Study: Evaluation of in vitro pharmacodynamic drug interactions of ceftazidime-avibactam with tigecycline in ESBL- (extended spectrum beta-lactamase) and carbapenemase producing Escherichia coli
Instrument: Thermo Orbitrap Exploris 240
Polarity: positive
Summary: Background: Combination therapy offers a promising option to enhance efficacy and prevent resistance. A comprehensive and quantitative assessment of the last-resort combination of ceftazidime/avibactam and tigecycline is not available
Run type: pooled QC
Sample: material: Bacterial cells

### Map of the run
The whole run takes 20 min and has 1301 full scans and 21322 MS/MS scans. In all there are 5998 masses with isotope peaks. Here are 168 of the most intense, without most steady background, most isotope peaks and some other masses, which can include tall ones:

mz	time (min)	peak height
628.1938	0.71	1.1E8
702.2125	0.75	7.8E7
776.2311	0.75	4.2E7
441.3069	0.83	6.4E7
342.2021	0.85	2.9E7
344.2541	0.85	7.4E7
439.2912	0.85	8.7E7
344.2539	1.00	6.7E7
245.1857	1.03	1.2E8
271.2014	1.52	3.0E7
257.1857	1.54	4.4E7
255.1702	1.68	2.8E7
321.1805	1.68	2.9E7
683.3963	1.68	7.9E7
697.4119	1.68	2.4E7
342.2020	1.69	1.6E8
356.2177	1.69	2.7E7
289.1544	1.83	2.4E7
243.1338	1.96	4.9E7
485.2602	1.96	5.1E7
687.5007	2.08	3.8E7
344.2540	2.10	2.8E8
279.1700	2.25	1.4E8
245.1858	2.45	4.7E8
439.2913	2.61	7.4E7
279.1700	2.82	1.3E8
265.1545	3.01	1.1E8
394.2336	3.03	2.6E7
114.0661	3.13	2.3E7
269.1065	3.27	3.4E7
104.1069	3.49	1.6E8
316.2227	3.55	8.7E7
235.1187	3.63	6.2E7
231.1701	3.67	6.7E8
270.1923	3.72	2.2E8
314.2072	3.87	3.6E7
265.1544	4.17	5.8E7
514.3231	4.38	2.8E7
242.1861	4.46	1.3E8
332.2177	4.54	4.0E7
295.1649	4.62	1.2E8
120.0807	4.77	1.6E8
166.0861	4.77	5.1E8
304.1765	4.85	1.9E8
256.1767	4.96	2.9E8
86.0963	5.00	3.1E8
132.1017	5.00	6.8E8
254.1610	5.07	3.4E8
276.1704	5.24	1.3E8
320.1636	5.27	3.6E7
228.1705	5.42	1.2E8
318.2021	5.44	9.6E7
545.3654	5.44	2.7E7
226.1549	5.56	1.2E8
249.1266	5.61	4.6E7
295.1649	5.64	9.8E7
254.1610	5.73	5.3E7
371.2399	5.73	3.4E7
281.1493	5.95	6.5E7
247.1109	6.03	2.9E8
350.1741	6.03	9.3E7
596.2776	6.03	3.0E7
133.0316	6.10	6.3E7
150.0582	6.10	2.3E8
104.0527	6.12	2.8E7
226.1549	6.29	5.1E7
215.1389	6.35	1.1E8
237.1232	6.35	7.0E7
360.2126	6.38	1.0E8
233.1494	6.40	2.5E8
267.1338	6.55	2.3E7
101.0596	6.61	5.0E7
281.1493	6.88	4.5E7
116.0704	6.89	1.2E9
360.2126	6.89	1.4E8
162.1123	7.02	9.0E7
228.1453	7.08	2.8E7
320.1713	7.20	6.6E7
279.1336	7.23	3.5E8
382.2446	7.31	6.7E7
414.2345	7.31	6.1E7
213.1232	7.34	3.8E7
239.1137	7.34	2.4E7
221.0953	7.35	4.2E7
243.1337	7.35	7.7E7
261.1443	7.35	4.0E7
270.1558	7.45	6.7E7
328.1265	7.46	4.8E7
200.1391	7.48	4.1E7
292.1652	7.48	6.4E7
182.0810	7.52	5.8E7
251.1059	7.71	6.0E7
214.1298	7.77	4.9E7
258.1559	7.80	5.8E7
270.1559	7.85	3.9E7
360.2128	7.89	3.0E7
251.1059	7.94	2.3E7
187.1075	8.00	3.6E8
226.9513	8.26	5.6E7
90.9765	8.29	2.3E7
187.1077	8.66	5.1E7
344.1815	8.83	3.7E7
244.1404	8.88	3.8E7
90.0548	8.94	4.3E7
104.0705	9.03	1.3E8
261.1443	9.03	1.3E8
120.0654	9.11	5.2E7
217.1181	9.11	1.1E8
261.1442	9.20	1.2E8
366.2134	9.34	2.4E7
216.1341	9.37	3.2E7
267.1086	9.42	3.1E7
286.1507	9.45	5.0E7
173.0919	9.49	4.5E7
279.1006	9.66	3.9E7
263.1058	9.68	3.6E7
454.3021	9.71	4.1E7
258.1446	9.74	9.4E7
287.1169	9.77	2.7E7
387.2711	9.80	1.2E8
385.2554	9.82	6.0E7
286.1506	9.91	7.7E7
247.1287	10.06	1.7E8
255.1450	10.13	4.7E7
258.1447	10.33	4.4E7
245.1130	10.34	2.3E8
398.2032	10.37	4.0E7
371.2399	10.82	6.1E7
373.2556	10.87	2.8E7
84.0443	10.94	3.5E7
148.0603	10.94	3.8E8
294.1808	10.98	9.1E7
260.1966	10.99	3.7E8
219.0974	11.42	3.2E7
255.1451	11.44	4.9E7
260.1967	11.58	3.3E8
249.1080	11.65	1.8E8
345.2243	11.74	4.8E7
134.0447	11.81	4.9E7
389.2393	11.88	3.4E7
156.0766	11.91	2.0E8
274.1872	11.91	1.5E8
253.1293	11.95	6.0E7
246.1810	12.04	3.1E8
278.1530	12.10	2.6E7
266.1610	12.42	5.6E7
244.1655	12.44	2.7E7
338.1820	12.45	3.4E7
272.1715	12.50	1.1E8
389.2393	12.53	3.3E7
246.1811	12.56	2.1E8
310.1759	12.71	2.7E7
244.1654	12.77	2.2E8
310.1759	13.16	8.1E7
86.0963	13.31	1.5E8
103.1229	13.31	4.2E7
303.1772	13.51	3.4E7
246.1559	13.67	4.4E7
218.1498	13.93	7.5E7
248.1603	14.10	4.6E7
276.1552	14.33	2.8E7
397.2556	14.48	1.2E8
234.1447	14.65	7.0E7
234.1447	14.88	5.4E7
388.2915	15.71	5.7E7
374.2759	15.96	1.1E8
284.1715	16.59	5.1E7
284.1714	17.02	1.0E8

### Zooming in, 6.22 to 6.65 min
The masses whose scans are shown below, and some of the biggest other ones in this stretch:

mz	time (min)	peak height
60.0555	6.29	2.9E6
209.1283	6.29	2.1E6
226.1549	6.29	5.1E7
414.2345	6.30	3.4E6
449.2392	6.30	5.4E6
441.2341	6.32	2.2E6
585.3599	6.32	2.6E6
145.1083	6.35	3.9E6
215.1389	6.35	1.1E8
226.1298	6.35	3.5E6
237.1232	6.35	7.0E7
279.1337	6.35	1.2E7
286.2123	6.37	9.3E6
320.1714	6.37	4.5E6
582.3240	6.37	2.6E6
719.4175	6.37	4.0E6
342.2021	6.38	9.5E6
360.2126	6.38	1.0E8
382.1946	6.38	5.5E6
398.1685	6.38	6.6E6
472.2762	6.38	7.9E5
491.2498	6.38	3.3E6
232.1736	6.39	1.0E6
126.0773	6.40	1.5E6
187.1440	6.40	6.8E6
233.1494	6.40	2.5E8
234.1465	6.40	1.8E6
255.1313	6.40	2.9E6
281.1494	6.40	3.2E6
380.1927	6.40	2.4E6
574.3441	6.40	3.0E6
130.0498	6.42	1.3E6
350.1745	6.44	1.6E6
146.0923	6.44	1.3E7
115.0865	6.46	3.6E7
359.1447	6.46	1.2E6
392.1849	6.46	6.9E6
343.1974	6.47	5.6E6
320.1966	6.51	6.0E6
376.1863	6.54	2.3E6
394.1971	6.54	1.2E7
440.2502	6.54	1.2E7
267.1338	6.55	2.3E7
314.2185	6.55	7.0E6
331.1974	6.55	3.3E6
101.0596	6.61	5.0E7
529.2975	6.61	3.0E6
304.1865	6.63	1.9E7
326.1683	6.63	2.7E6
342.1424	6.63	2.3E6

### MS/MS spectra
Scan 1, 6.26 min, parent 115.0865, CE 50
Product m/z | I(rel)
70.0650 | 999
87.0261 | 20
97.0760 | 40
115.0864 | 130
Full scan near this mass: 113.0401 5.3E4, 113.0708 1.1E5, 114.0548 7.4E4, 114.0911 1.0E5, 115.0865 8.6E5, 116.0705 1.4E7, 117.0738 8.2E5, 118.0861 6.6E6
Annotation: Composition C5H11N2O+; not identified further. May be an in-source fragment. Estimated probability 1.00.
Fragment ions: m/z 115.0864 C5H11N2O+ (precursor) | m/z 97.0760 C5H9N2+ (loss of H2O) | m/z 70.0650 C4H8N+ (loss of CH3NO)

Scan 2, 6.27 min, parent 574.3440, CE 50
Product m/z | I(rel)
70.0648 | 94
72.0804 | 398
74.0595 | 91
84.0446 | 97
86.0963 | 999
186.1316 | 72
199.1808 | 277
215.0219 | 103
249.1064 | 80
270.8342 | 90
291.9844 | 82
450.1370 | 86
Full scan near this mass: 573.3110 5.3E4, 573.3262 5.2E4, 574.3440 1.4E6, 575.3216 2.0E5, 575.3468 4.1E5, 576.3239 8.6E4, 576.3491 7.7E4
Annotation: C26H48N5O9+; most likely C26H47N5O9 as [M+H]+. No structure assigned. Estimated probability 0.95.
Fragment ions: m/z 199.1808 C11H23N2O+ | m/z 86.0963 C5H12N+ | m/z 84.0446 C4H6NO+ | m/z 74.0595 C3H8NO+ | m/z 72.0804 C4H10N+ | m/z 70.0648 C4H8N+

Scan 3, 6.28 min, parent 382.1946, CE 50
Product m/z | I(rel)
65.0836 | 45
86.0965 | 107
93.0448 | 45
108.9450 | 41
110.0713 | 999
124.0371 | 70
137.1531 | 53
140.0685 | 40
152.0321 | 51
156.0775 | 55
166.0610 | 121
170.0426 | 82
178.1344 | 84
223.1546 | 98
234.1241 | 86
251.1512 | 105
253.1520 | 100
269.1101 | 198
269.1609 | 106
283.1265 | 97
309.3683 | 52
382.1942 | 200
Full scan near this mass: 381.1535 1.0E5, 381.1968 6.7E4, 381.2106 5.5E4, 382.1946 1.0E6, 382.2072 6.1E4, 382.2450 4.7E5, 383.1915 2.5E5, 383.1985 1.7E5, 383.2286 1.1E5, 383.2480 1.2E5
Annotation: C16H29N3NaO6+; most likely C16H29N3O6 as [M+Na]+. No structure assigned. Estimated probability 0.91.
Candidates for C16H29N3O6 [M+Na]+, with the chance of each: Ile-Val-Glu, CCC(C)C(N)C(=O)NC(C(=O)NC(CCC(=O)O)C(=O)O)C(C)C, p=0.14 | Leu-Val-Glu, CC(C)CC(N)C(=O)NC(C(=O)NC(CCC(=O)O)C(=O)O)C(C)C, p=0.09 | not listed, p=0.77
Fragment ions: m/z 382.1942 C16H29N3NaO6+ (precursor) | m/z 283.1265 C11H20N2NaO5+ (loss of C5H9NO) | m/z 269.1101 C10H18N2NaO5+ | m/z 253.1520 C11H22N2NaO3+ | m/z 223.1546 C10H23O5+ | m/z 178.1344 C10H16N3+ | m/z 170.0426 C5H9NNaO4+ | m/z 166.0610 C7H8N3O2+ | m/z 152.0321 C5H7NNaO3+ | m/z 140.0685 C5H11NNaO2+ | m/z 124.0371 C4H7NNaO2+ | m/z 110.0713 C5H8N3+ | m/z 93.0448 C5H5N2+ | m/z 86.0965 C5H12N+

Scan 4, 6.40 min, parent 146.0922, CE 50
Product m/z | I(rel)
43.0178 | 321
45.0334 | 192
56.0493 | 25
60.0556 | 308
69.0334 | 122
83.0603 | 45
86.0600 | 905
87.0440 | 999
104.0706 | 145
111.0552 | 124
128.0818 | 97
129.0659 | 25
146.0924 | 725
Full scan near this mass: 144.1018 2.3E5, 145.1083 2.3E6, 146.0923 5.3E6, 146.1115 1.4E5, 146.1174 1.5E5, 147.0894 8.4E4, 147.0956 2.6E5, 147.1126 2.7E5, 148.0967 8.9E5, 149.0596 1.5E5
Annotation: Level 2: 4-guanidinobutanoic acid | C5H11N3O2 | [M+H]+ | NC(N)=NCCCC(=O)O.
Fragment ions: m/z 146.0924 C5H12N3O2+ (precursor) | m/z 128.0818 C5H10N3O+ (loss of H2O) | m/z 111.0552 C5H7N2O+ (loss of H2O + NH3) | m/z 104.0706 C4H10NO2+ (loss of CH2N2) | m/z 87.0440 C4H7O2+ (*CCCC(=O)O) | m/z 86.0600 C4H8NO+ (loss of CH4N2O) | m/z 83.0603 C4H7N2+ (loss of CH5NO2) | m/z 69.0334 C4H5O+ (loss of CH7N3O) | m/z 56.0493 C3H6N+ (loss of C2H6N2O2) | m/z 45.0334 C2H5O+ | m/z 43.0178 C2H3O+

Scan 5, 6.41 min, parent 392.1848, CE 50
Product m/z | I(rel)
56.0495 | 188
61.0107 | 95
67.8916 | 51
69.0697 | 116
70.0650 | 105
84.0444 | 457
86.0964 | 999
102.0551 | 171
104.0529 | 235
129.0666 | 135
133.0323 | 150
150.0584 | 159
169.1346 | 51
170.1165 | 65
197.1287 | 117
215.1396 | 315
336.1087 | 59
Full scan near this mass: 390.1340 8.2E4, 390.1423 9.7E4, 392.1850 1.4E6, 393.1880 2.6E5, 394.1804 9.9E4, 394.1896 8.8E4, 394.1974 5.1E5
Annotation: C16H30N3O6S+; most likely C16H29N3O6S as [M+H]+. No structure assigned. Estimated probability 1.00.
Candidates for C16H29N3O6S [M+H]+, with the chance of each: Glu-Ile-Met, CCC(C)C(NC(=O)C(N)CCC(=O)O)C(=O)NC(CCSC)C(=O)O, p=0.46 | Glu-Leu-Met, CSCCC(NC(=O)C(CC(C)C)NC(=O)C(N)CCC(=O)O)C(=O)O, p=0.07 | not listed, p=0.47
Fragment ions: m/z 215.1396 C10H19N2O3+ | m/z 197.1287 C10H17N2O2+ | m/z 170.1165 C9H16NO2+ | m/z 150.0584 C5H12NO2S+ | m/z 133.0323 C5H9O2S+ | m/z 129.0666 C5H9N2O2+ | m/z 104.0529 C4H10NS+ | m/z 102.0551 C4H8NO2+ | m/z 86.0964 C5H12N+ | m/z 84.0444 C4H6NO+ | m/z 70.0650 C4H8N+ | m/z 69.0697 C5H9+ | m/z 61.0107 C2H5S+ | m/z 56.0495 C3H6N+

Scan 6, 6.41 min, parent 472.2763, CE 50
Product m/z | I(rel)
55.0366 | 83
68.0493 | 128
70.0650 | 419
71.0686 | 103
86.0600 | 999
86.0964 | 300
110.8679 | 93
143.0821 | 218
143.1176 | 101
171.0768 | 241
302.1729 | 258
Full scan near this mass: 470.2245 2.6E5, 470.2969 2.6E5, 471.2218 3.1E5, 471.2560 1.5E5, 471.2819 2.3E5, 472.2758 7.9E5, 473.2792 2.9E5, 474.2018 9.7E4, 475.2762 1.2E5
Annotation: C21H38N5O7+; most likely C21H37N5O7 as [M+H]+. No structure assigned. Estimated probability 0.93.
Fragment ions: m/z 171.0768 C7H11N2O3+ | m/z 143.1176 C7H15N2O+ | m/z 143.0821 C6H11N2O2+ | m/z 86.0964 C5H12N+ | m/z 86.0600 C4H8NO+ | m/z 70.0650 C4H8N+ | m/z 68.0493 C4H6N+

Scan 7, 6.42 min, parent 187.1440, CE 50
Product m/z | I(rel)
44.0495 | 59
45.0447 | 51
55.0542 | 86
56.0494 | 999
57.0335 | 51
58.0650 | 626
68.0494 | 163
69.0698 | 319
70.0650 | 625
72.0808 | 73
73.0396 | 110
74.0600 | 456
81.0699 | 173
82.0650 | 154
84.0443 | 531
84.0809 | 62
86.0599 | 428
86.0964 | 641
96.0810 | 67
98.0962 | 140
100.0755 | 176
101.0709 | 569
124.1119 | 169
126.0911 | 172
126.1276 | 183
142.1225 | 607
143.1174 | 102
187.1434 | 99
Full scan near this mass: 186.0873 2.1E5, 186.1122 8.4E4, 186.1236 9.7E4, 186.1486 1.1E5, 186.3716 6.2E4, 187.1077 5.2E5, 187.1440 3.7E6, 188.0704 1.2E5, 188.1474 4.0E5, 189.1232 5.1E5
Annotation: Composition C9H19N2O2+; not identified further. May be an in-source fragment. Estimated probability 0.99.
Fragment ions: m/z 187.1434 C9H19N2O2+ (precursor) | m/z 143.1174 C7H15N2O+ (loss of C2H4O) | m/z 142.1225 C8H16NO+ (loss of CH3NO) | m/z 126.1276 C8H16N+ (loss of CH3NO2) | m/z 126.0911 C7H12NO+ (loss of C2H7NO) | m/z 124.1119 C8H14N+ (loss of CH5NO2) | m/z 101.0709 C4H9N2O+ (loss of C5H10O) | m/z 100.0755 C5H10NO+ (loss of C4H9NO) | m/z 98.0962 C6H12N+ (loss of C3H7NO2) | m/z 96.0810 C6H10N+ (loss of C3H9NO2) | m/z 86.0964 C5H12N+ | m/z 86.0599 C4H8NO+ | m/z 84.0809 C5H10N+ | m/z 84.0443 C4H6NO+ | m/z 82.0650 C5H8N+ | m/z 81.0699 C6H9+ | m/z 74.0600 C3H8NO+ | m/z 73.0396 C2H5N2O+ | m/z 72.0808 C4H10N+ | m/z 70.0650 C4H8N+ | m/z 69.0698 C5H9+ | m/z 68.0494 C4H6N+ | m/z 58.0650 C3H8N+ | m/z 57.0335 C3H5O+ | m/z 56.0494 C3H6N+ | m/z 55.0542 C4H7+ | m/z 44.0495 C2H6N+

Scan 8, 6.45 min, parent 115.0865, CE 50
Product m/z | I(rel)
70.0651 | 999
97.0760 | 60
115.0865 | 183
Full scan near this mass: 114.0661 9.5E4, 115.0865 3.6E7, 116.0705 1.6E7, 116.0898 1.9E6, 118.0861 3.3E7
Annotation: Composition C5H11N2O+; not identified further. May be an in-source fragment. Estimated probability 1.00.
Fragment ions: m/z 115.0865 C5H11N2O+ (precursor) | m/z 97.0760 C5H9N2+ (loss of H2O) | m/z 70.0651 C4H8N+ (loss of CH3NO)

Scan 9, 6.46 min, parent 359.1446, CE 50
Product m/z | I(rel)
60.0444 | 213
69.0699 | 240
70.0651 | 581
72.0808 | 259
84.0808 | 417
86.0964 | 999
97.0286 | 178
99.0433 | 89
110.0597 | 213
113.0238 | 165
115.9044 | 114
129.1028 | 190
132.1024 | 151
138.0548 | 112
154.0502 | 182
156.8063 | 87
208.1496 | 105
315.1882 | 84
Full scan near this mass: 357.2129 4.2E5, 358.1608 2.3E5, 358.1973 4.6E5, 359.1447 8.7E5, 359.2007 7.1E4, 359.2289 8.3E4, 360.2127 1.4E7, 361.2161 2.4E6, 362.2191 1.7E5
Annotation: Tentative composition C15H23N2O8+. Estimated probability 0.58.
Fragment ions: m/z 154.0502 C7H8NO3+ | m/z 138.0548 C7H8NO2+ | m/z 132.1024 C6H14NO2+ | m/z 129.1028 C6H13N2O+ | m/z 113.0238 C5H5O3+ | m/z 110.0597 C6H8NO+ | m/z 99.0433 C5H7O2+ | m/z 97.0286 C5H5O2+ | m/z 86.0964 C5H12N+ | m/z 84.0808 C5H10N+ | m/z 72.0808 C4H10N+ | m/z 70.0651 C4H8N+ | m/z 69.0699 C5H9+ | m/z 60.0444 C2H6NO+

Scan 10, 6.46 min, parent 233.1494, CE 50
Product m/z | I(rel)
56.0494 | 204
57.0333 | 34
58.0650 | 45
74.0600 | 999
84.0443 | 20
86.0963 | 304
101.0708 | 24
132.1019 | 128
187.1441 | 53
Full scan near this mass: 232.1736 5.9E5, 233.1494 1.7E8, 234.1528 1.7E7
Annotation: C10H21N2O4+; most likely C10H20N2O4 as [M+H]+. No structure assigned. Estimated probability 0.99. Likely class: Carboxylic acids and derivatives.
Fragment ions: m/z 187.1441 C9H19N2O2+ (loss of CH2O2) | m/z 132.1019 C6H14NO2+ | m/z 86.0963 C5H12N+ | m/z 74.0600 C3H8NO+ | m/z 58.0650 C3H8N+ | m/z 56.0494 C3H6N+

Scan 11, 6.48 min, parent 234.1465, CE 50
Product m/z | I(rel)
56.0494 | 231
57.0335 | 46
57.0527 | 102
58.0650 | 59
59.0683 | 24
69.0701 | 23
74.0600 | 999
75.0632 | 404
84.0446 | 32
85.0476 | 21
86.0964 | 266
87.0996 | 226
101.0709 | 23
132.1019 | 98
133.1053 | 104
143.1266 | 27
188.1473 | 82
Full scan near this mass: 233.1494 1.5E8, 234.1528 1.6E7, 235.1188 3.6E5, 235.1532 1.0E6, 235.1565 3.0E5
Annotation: Low-mass fragments fit 132.1019 C6H14NO2+, 86.0964 C5H12N+, 74.0600 C3H8NO+, 58.0650 C3H8N+, 56.0494 C3H6N+. The spectrum may be mixed.

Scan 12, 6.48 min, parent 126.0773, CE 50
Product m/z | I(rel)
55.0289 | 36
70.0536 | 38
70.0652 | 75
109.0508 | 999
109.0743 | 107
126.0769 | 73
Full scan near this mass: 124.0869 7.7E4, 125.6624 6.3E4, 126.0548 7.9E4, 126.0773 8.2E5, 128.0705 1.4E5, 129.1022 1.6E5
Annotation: C4H8N5+; most likely C4H7N5 as [M+H]+. No structure assigned. Estimated probability 0.86.
Candidates for C4H7N5 [M+H]+, with the chance of each: 4-amino-1H-imidazole-5-carboximidamide, N=C(N)c1[nH]cnc1N, p=0.45 | not listed, p=0.55
Fragment ions: m/z 126.0769 C4H8N5+ (precursor) | m/z 109.0508 C4H5N4+ (loss of NH3)

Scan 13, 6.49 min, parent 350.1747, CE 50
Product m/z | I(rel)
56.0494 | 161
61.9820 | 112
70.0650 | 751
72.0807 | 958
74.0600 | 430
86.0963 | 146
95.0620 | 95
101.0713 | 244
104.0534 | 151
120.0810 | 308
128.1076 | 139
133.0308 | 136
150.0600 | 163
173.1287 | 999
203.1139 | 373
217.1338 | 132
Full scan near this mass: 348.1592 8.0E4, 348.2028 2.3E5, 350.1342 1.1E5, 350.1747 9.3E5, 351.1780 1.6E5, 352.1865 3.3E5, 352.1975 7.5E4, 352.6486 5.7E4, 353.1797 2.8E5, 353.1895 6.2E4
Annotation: Tentatively Thr-Val-Met, CSCCC(NC(=O)C(NC(=O)C(N)C(C)O)C(C)C)C(=O)O or a related isomer (C14H27N3O5S, [M+H]+). Estimated probability 0.63. Likely class: Carboxylic acids and derivatives.
Fragment ions: m/z 217.1338 C13H17N2O+ | m/z 173.1287 C8H17N2O2+ | m/z 128.1076 C7H14NO+ | m/z 120.0810 C8H10N+ | m/z 104.0534 C4H10NS+ | m/z 101.0713 C4H9N2O+ | m/z 86.0963 C5H12N+ | m/z 74.0600 C3H8NO+ | m/z 72.0807 C4H10N+ | m/z 70.0650 C4H8N+ | m/z 56.0494 C3H6N+

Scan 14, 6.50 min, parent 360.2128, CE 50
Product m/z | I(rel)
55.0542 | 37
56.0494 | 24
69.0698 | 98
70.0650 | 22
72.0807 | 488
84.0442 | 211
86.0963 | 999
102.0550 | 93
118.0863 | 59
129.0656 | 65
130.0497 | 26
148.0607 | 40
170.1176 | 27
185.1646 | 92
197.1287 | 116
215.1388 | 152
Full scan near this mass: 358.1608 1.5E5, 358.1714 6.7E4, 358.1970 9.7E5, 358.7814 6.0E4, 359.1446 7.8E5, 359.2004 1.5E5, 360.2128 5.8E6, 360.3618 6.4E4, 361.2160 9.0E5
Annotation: This mass peaks at the same time as that of scan 3, and together they fit one molecule, C16H29N3O6, as [M+Na]+ there and [M+H]+ here. Tentatively Ile-Val-Glu, CCC(C)C(N)C(=O)NC(C(=O)NC(CCC(=O)O)C(=O)O)C(C)C or a related isomer (C16H29N3O6, [M+H]+). Estimated probability 0.52. Likely class: Polypeptides.
Candidates for C16H29N3O6 [M+H]+, with the chance of each: Ile-Val-Glu, CCC(C)C(N)C(=O)NC(C(=O)NC(CCC(=O)O)C(=O)O)C(C)C, p=0.41 | Leu-Val-Glu, CC(C)CC(N)C(=O)NC(C(=O)NC(CCC(=O)O)C(=O)O)C(C)C, p=0.06 | Val-Ile-Glu, CCC(C)C(NC(=O)C(N)C(C)C)C(=O)NC(CCC(=O)O)C(=O)O, p=0.04 | not listed, p=0.49
Fragment ions: m/z 215.1388 C10H19N2O3+ | m/z 197.1287 C10H17N2O2+ | m/z 185.1646 C10H21N2O+ | m/z 129.0656 C5H9N2O2+ | m/z 118.0863 C5H12NO2+ | m/z 102.0550 C4H8NO2+ | m/z 86.0963 C5H12N+ | m/z 84.0442 C4H6NO+ | m/z 72.0807 C4H10N+ | m/z 69.0698 C5H9+

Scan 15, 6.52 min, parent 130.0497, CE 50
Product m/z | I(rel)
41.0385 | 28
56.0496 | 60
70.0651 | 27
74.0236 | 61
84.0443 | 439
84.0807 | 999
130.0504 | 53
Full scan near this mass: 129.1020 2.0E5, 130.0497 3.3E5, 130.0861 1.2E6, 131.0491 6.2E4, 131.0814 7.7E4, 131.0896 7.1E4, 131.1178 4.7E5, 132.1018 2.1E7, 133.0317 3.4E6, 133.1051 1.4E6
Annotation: Composition C5H8NO3+; not identified further. Much of the strong signal is not assigned to this ion. The spectrum may be mixed.

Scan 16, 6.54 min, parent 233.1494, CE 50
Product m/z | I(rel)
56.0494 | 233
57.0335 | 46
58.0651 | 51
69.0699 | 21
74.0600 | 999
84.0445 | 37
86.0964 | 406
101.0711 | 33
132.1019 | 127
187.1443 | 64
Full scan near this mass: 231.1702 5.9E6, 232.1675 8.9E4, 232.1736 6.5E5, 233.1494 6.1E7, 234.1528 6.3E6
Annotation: C10H21N2O4+; most likely C10H20N2O4 as [M+H]+. No structure assigned. Estimated probability 0.99.
Fragment ions: m/z 187.1443 C9H19N2O2+ (loss of CH2O2) | m/z 132.1019 C6H14NO2+ | m/z 86.0964 C5H12N+ | m/z 74.0600 C3H8NO+ | m/z 58.0651 C3H8N+ | m/z 57.0335 C3H5O+ | m/z 56.0494 C3H6N+

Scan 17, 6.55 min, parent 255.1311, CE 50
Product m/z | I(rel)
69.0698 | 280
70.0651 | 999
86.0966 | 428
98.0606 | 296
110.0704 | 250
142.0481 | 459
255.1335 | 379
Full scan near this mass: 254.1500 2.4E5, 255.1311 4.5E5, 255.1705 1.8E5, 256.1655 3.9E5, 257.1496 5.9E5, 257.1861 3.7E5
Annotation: Elutes with scan 10, and together they fit one molecule, C10H20N2O4, as [M+H]+ there and [M+Na]+ here. That would make the ion C10H20N2NaO4+.
Fragment ions: m/z 255.1335 C10H20N2NaO4+ (precursor) | m/z 142.0481 C4H9NNaO3+ | m/z 98.0606 C5H8NO+ | m/z 86.0966 C5H12N+ | m/z 70.0651 C4H8N+ | m/z 69.0698 C5H9+

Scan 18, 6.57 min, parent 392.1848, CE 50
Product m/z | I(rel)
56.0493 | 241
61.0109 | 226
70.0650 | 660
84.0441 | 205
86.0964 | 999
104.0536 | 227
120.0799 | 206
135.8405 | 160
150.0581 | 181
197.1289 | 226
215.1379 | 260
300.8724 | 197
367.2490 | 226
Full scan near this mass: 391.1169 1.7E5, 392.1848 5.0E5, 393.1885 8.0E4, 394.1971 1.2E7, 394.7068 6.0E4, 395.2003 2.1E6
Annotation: Tentatively Glu-Leu-Met, CSCCC(NC(=O)C(CC(C)C)NC(=O)C(N)CCC(=O)O)C(=O)O or a related isomer (C16H29N3O6S, [M+H]+). Estimated probability 0.51.
Fragment ions: m/z 197.1289 C10H17N2O2+ | m/z 150.0581 C5H12NO2S+ | m/z 120.0799 C8H10N+ | m/z 104.0536 C4H10NS+ | m/z 86.0964 C5H12N+ | m/z 84.0441 C4H6NO+ | m/z 70.0650 C4H8N+ | m/z 61.0109 C2H5S+ | m/z 56.0493 C3H6N+

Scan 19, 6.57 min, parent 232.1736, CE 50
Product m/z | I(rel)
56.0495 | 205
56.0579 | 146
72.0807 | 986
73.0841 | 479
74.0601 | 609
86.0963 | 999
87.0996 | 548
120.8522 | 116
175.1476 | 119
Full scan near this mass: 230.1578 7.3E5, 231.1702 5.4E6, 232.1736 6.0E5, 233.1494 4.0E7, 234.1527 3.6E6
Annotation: Tentatively ValylIsoleucine, CCC(C)C(NC(=O)C(N)C(C)C)C(=O)O or a related isomer (C11H22N2O3, [M+H]+). The selected precursor is its M+1 isotope peak. Estimated probability 0.51.

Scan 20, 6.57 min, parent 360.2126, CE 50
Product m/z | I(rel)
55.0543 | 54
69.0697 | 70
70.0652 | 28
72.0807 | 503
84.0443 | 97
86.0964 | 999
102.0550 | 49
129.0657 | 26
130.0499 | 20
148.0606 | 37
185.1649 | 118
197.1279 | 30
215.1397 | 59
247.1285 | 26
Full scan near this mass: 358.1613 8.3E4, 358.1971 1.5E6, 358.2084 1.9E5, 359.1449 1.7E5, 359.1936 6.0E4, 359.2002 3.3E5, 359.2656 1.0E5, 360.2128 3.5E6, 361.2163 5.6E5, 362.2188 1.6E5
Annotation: This mass peaks at the same time as that of scan 3, and the two masses fit one molecule, C16H29N3O6, as [M+Na]+ there and [M+H]+ here. Tentatively Ile-Val-Glu, CCC(C)C(N)C(=O)NC(C(=O)NC(CCC(=O)O)C(=O)O)C(C)C or a related isomer (C16H29N3O6, [M+H]+). Estimated probability 0.52.
Candidates for C16H29N3O6 [M+H]+, with the chance of each: Ile-Val-Glu, CCC(C)C(N)C(=O)NC(C(=O)NC(CCC(=O)O)C(=O)O)C(C)C, p=0.42 | Leu-Val-Glu, CC(C)CC(N)C(=O)NC(C(=O)NC(CCC(=O)O)C(=O)O)C(C)C, p=0.06 | Val-Ile-Glu, CCC(C)C(NC(=O)C(N)C(C)C)C(=O)NC(CCC(=O)O)C(=O)O, p=0.04 | not listed, p=0.48
Fragment ions: m/z 215.1397 C10H19N2O3+ | m/z 185.1649 C10H21N2O+ | m/z 102.0550 C4H8NO2+ | m/z 86.0964 C5H12N+ | m/z 84.0443 C4H6NO+ | m/z 72.0807 C4H10N+ | m/z 69.0697 C5H9+ | m/z 55.0543 C4H7+

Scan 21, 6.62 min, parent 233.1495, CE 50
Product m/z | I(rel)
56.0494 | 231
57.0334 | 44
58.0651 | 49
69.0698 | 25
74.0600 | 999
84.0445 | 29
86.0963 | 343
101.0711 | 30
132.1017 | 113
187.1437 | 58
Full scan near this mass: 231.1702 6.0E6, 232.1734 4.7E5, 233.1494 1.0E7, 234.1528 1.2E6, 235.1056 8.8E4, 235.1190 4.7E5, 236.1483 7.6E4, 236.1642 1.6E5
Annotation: C10H21N2O4+; most likely C10H20N2O4 as [M+H]+. No structure assigned. Estimated probability 0.99.
Fragment ions: m/z 187.1437 C9H19N2O2+ (loss of CH2O2) | m/z 132.1017 C6H14NO2+ | m/z 86.0963 C5H12N+ | m/z 74.0600 C3H8NO+ | m/z 58.0651 C3H8N+ | m/z 57.0334 C3H5O+ | m/z 56.0494 C3H6N+

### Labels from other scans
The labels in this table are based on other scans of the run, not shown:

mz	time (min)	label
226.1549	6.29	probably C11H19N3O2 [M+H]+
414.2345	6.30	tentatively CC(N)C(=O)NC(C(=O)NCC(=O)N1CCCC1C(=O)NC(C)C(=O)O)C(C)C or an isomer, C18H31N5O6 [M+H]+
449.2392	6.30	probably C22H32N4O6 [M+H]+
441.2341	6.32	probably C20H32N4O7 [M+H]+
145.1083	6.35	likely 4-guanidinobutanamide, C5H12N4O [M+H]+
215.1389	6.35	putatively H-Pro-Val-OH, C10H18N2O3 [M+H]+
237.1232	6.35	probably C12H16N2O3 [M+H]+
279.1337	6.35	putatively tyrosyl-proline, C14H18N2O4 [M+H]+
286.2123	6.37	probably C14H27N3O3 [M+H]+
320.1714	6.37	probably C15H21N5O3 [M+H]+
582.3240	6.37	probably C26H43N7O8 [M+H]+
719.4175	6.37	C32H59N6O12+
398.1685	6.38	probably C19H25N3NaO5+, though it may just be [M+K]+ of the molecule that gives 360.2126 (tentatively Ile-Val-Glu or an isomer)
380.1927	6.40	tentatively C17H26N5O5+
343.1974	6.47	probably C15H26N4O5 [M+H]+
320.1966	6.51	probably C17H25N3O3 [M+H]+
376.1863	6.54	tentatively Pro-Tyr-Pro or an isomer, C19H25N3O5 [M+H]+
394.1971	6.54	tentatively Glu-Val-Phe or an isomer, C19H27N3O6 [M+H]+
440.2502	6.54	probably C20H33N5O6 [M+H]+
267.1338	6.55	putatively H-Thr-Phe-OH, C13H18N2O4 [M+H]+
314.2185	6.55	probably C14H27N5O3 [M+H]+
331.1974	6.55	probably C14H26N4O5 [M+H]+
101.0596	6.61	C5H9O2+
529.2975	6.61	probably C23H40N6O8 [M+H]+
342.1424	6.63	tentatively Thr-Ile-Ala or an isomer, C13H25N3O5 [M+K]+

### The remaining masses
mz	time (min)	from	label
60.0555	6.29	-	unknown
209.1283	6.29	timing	probably [M+H-NH3]+ of the molecule that gives 226.1549 (C11H19N3O2)
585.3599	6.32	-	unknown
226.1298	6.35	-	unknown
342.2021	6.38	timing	probably [M+H-H2O]+ of the molecule that gives 360.2126 (tentatively Ile-Val-Glu or an isomer)
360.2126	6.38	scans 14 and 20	tentatively Ile-Val-Glu or an isomer, C16H29N3O6 [M+H]+
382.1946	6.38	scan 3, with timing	probably [M+Na]+ of the molecule that gives 360.2126 (tentatively Ile-Val-Glu or an isomer)
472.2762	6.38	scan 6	probably C21H37N5O7 [M+H]+
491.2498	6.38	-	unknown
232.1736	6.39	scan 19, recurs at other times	perhaps an isotope peak of C11H23N2O3+ (perhaps background, or a peak's tail)
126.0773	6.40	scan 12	probably C4H7N5 [M+H]+
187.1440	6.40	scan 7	C9H19N2O2+
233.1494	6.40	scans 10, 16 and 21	probably C10H20N2O4 [M+H]+
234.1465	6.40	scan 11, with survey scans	probably an isotope peak of 233.1494
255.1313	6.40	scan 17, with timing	probably [M+Na]+ of the molecule that gives 233.1494 (C10H20N2O4)
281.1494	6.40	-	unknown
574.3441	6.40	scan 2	probably C26H47N5O9 [M+H]+
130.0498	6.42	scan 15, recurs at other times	probably C5H8NO3+ (the spectrum may be mixed) (perhaps background, or a peak's tail)
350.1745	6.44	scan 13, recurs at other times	tentatively Thr-Val-Met or an isomer, C14H27N3O5S [M+H]+ (perhaps background, or a peak's tail)
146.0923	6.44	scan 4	putatively 4-guanidinobutanoic acid, C5H11N3O2 [M+H]+
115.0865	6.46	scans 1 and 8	C5H11N2O+
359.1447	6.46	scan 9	tentatively C15H23N2O8+
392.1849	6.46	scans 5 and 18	tentatively Glu-Leu-Met or an isomer, C16H29N3O6S [M+H]+
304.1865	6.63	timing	probably [M+H]+ of the molecule that gives 342.1424 (tentatively Thr-Ile-Ala or an isomer)
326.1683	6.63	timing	probably [M+Na]+ of the molecule that gives 342.1424 (tentatively Thr-Ile-Ala or an isomer)

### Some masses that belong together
- At 6.29 min, 2 masses probably come from one molecule, C11H19N3O2: 226.1549 [M+H]+ and 209.1283 [M+H-NH3]+.
- At 6.38 min, 3 masses probably come from one molecule, tentatively Ile-Val-Glu or an isomer (C16H29N3O6): 360.2126 [M+H]+, 382.1946 [M+Na]+ and 342.2021 [M+H-H2O]+.
- At 6.40 min, 2 masses probably come from one molecule, C10H20N2O4: 233.1494 [M+H]+ and 255.1313 [M+Na]+.
- At 6.63 min, 3 masses probably come from one molecule, tentatively Thr-Ile-Ala or an isomer (C13H25N3O5): 342.1424 [M+K]+, 304.1865 [M+H]+ and 326.1683 [M+Na]+.